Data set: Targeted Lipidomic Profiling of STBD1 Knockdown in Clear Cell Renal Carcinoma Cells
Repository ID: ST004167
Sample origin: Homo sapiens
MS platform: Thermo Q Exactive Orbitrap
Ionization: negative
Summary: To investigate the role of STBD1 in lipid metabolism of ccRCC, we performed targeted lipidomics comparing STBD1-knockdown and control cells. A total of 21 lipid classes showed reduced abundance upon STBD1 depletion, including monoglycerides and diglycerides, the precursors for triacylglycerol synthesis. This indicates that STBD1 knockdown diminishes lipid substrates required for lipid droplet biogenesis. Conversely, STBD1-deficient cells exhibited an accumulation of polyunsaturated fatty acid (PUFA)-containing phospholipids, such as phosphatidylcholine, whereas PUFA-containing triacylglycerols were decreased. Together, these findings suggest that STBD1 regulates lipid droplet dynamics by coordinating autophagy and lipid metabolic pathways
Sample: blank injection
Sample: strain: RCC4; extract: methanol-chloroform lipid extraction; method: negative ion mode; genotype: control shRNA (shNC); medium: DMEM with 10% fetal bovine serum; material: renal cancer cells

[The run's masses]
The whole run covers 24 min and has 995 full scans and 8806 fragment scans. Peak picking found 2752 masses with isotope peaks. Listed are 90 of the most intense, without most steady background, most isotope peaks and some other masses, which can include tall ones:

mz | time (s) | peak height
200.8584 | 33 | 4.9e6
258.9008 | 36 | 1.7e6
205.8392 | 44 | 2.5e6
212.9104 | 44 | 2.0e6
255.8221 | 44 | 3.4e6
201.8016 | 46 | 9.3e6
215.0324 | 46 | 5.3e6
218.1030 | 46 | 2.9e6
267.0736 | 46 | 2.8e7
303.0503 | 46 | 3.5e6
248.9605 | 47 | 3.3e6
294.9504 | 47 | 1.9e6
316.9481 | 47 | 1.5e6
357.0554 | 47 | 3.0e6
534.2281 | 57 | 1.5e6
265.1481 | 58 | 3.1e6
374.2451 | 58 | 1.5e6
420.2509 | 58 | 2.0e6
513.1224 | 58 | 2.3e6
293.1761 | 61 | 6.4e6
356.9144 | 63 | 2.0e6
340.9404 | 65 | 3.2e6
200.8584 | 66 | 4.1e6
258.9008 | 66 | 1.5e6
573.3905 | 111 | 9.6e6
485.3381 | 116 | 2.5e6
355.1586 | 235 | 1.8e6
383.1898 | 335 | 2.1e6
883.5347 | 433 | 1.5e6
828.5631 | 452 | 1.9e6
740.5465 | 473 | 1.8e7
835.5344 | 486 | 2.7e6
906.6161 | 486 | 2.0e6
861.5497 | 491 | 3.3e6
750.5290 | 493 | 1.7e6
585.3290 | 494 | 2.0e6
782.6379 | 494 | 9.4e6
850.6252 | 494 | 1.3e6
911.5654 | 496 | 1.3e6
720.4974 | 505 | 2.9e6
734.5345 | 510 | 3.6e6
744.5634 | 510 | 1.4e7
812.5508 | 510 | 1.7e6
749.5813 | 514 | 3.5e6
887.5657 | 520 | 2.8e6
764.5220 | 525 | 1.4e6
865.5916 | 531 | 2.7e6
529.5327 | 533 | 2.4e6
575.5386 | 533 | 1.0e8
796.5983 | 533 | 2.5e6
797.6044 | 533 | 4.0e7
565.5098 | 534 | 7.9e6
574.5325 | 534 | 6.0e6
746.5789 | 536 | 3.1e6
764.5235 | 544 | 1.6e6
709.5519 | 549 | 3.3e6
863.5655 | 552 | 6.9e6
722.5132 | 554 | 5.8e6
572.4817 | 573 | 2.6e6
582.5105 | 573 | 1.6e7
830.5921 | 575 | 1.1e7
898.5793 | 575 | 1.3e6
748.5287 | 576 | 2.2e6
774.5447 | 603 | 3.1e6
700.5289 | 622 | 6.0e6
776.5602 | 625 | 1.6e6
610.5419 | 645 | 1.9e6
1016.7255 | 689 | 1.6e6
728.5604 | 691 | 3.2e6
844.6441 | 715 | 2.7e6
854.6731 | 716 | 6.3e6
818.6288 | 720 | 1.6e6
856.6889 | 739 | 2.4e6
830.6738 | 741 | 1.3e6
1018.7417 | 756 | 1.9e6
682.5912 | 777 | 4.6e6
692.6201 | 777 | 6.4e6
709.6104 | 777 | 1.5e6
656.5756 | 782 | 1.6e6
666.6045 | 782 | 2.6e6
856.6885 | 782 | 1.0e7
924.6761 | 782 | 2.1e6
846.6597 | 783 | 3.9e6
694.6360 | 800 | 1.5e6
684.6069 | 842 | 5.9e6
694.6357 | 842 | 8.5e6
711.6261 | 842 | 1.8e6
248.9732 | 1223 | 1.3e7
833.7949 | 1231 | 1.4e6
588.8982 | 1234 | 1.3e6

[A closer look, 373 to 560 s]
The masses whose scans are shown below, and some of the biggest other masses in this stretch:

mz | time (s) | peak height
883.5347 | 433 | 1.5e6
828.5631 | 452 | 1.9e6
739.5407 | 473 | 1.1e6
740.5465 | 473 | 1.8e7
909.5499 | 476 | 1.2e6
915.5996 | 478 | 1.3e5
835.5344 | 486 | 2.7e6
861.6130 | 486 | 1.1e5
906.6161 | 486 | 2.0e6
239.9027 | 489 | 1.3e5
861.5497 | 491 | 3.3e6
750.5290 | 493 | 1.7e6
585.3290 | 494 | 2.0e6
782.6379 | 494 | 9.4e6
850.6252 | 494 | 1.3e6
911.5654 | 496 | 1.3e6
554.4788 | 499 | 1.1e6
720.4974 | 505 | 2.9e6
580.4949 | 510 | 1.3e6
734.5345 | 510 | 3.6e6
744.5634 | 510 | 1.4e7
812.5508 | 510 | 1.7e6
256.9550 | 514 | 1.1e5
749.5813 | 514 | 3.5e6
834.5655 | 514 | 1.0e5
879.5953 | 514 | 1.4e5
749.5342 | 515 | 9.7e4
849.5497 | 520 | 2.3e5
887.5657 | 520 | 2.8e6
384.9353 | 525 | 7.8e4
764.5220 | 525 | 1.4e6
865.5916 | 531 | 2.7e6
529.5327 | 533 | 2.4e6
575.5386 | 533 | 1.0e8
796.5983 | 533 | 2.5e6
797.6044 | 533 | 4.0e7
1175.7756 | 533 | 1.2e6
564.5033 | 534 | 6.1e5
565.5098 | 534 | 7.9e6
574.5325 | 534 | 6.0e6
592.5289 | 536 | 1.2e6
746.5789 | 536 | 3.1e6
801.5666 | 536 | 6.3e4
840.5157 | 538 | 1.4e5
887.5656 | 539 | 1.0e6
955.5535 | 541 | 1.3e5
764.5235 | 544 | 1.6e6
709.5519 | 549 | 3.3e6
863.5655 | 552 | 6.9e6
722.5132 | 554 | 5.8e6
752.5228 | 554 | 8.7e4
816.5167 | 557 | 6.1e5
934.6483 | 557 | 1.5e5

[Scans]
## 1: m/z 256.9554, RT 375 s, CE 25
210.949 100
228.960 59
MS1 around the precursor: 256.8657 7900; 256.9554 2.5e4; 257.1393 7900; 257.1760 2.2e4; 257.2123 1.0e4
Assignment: Reads as inorganic or metal-containing ion. This scan alone may not settle the call. Confidence 0.78. The spectrum may be mixed.

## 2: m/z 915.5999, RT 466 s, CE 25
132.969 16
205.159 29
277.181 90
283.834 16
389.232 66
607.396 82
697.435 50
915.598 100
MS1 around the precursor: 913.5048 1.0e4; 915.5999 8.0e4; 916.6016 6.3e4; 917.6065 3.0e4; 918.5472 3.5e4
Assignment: The ion is C56H83O10-. This scan alone may not settle the call.

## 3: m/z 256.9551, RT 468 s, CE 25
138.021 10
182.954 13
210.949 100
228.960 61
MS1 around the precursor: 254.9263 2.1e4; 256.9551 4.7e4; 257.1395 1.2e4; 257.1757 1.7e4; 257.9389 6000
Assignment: Reads as inorganic or metal-containing ion. Confidence 0.80.

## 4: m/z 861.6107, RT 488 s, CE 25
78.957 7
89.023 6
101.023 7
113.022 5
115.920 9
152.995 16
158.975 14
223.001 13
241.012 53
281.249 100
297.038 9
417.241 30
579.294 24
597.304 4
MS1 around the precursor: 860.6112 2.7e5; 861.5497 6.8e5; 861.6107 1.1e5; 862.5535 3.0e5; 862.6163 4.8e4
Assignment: Best ion formula, uncertain: C46H86NO13-. The selected precursor is its M+1 isotope peak. The spectrum may be mixed.

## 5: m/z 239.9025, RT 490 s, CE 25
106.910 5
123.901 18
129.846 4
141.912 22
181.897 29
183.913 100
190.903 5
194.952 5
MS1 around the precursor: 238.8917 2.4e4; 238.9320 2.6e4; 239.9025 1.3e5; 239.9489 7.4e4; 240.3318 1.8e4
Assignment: Reads as inorganic or metal-containing ion. Confidence 0.80.

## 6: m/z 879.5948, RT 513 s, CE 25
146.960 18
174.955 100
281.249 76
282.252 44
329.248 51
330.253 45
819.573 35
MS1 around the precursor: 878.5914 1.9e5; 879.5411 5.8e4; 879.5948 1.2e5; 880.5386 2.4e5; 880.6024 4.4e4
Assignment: The ion is C49H85NO10P-. The selected precursor is its M+1 isotope peak.

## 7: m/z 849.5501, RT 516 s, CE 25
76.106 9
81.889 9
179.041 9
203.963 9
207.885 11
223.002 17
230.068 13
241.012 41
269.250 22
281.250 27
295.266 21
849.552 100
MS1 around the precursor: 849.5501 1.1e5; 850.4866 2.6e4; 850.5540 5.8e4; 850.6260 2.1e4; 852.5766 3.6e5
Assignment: Likely formula C44H83O13P ([M-H]-, ion C44H82O13P-).

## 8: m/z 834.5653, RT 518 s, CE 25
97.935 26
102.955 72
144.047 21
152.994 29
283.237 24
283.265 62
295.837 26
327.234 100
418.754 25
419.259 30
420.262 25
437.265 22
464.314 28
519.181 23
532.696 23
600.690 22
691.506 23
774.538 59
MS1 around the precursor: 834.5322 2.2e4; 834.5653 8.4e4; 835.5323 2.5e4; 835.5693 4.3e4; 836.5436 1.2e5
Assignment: Best ion formula, uncertain: C47H81NO9P-.

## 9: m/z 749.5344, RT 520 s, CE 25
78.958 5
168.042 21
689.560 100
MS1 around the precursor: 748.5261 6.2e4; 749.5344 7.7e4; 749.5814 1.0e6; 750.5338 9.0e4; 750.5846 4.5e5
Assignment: Best ion formula, uncertain: C43H75NO7P-. The selected precursor is its M+1 isotope peak. The spectrum may be mixed.

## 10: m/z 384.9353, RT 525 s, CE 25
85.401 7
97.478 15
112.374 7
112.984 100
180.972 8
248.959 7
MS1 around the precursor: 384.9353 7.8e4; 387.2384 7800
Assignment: Reads as salt cluster ion (C6O6F9Na2-). Confidence 0.96.

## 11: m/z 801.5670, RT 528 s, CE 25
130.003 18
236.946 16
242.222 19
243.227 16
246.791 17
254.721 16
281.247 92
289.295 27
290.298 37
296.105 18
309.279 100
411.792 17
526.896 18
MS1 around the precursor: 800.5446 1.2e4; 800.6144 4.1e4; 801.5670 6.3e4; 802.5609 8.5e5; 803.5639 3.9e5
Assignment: The ion is C44H82O10P-. This scan alone may not settle the call.

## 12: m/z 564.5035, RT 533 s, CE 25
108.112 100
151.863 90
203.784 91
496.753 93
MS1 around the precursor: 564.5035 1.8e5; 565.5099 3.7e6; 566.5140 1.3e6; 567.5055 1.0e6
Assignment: Reads as inorganic or metal-containing ion. Confidence 0.65.

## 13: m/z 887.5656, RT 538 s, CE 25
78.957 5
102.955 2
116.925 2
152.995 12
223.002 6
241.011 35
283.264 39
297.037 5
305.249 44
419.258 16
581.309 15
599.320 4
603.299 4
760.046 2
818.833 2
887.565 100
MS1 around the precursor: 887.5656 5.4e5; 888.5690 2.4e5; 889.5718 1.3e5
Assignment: The fragments point to phosphatidylinositol: PI 18:0_20:3, C47H85O13P, [M-H]-.
Peaks:
  m/z 887.565 C47H84O13P- (precursor)
  m/z 599.320 C27H52O12P-
  m/z 581.309 C27H50O11P-
  m/z 419.258 C28H35O3-
  m/z 305.249 C20H33O2-
  m/z 297.037 C9H14O9P-
  m/z 283.264 C18H35O2-
  m/z 241.011 C6H10O8P-
  m/z 223.002 C6H8O7P-
  m/z 152.995 C3H6O5P-

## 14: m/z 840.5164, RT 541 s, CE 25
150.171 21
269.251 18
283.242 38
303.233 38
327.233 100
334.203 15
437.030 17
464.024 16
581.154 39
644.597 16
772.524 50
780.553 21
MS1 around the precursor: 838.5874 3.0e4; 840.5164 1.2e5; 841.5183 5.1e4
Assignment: Probably PE O-40:8, C45H76NO7P, as [M-H+HCOONa]-. This ion alone may not settle the call. Confidence 0.88.
Peaks:
  m/z 334.203 C19H28NO4-
  m/z 327.233 C22H31O2-
  m/z 303.233 C20H31O2-
  m/z 283.242 C21H31-

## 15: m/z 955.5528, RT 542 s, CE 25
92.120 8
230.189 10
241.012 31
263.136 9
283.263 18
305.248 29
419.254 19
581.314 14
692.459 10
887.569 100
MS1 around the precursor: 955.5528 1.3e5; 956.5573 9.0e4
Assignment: Appears at about the same time as scan 13, and together they fit one molecule, C47H85O13P, as [M-H]- there and [M-H+HCOONa]- here. So this ion is probably C48H85NaO15P-.

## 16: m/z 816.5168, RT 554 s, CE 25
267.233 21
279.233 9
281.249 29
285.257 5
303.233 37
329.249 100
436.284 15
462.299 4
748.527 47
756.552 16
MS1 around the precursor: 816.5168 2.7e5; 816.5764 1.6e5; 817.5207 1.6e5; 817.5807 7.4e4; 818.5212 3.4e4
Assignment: Probably PE O-38:6, C43H76NO7P, as [M-H+HCOONa]-. This ion alone may not settle the call. Confidence 0.88.
Peaks:
  m/z 436.284 C28H38NO3-
  m/z 329.249 C22H33O2-
  m/z 303.233 C20H31O2-
  m/z 281.249 C18H33O2-
  m/z 279.233 C18H31O2-
  m/z 267.233 C17H31O2-

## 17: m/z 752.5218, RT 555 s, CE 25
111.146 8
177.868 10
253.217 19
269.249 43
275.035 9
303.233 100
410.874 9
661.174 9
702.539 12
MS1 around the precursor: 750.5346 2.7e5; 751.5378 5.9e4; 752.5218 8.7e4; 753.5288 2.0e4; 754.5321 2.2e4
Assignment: Likely formula C42H76NO8P ([M-H]-, ion C42H75NO8P-). Confidence 0.91. Likely class: Glycerophospholipids. This scan alone may not settle the call.
Peaks:
  m/z 303.233 C20H31O2-
  m/z 269.249 C17H33O2-
  m/z 253.217 C16H29O2-

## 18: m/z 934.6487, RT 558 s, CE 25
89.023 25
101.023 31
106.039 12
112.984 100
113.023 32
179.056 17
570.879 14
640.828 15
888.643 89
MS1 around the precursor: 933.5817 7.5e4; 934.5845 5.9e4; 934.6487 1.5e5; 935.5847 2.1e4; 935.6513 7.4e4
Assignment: The ion is C49H92NO15-. Some main peaks are unassigned, so the spectrum may be mixed.

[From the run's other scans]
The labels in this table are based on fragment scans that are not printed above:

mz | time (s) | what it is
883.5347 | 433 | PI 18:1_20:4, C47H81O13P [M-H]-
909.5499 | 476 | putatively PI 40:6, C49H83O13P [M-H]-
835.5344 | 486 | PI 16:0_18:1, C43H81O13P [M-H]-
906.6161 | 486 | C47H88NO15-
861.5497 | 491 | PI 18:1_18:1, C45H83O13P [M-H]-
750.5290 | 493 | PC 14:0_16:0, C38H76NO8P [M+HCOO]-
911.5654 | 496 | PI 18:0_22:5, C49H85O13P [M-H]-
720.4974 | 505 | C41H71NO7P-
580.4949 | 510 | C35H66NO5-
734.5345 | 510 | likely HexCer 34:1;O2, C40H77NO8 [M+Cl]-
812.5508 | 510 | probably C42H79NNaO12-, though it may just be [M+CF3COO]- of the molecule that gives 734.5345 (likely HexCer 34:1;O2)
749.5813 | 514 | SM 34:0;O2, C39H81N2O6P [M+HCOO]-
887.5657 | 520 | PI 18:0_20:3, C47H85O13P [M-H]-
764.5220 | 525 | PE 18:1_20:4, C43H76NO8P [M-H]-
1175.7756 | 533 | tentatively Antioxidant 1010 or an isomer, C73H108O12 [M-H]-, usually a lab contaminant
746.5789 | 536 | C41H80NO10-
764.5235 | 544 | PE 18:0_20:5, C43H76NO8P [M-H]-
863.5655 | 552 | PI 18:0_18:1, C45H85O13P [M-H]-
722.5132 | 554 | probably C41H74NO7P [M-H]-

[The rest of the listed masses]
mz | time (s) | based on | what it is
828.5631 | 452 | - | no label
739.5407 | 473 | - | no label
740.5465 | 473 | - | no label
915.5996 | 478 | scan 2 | probably C56H83O10-
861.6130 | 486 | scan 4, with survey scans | probably an isotope peak of 860.6105
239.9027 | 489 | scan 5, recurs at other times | probably an inorganic or metal-containing ion (perhaps background, or a peak's tail)
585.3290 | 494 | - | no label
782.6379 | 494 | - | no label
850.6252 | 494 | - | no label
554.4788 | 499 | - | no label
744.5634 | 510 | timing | probably [M+HCOO]- of the molecule that gives 734.5345 (likely HexCer 34:1;O2)
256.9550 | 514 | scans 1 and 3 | probably an inorganic or metal-containing ion
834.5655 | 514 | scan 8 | tentatively C47H81NO9P-
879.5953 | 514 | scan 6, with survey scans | probably an isotope peak of 878.5918
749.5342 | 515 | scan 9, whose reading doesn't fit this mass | no label
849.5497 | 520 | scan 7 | probably C44H83O13P [M-H]-
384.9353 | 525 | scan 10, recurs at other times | probably a salt cluster ion (perhaps background, or a peak's tail)
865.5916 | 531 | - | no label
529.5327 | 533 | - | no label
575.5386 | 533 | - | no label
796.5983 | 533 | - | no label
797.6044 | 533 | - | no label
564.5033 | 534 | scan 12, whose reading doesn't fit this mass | no label
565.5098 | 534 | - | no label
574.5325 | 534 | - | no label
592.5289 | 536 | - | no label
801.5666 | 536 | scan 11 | probably C44H82O10P-
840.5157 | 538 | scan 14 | likely PE O-40:8, C45H76NO7P [M-H+HCOONa]-
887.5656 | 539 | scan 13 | PI 18:0_20:3, C47H85O13P [M-H]-
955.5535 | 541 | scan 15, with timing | probably [M-H+HCOONa]- of the molecule that gives 887.5656 (PI 18:0_20:3)
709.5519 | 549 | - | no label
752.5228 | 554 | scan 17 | probably C42H76NO8P [M-H]-
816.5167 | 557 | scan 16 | likely PE O-38:6, C43H76NO7P [M-H+HCOONa]-
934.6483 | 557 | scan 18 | probably C49H92NO15- (the spectrum may be mixed)

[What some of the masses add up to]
- At 510 s, 2 masses probably come from one molecule, likely HexCer 34:1;O2 (C40H77NO8): 734.5345 [M+Cl]- and 744.5634 [M+HCOO]-.
- At 539 s, 2 masses probably come from one molecule, PI 18:0_20:3 (C47H85O13P): 887.5656 [M-H]- and 955.5535 [M-H+HCOONa]-.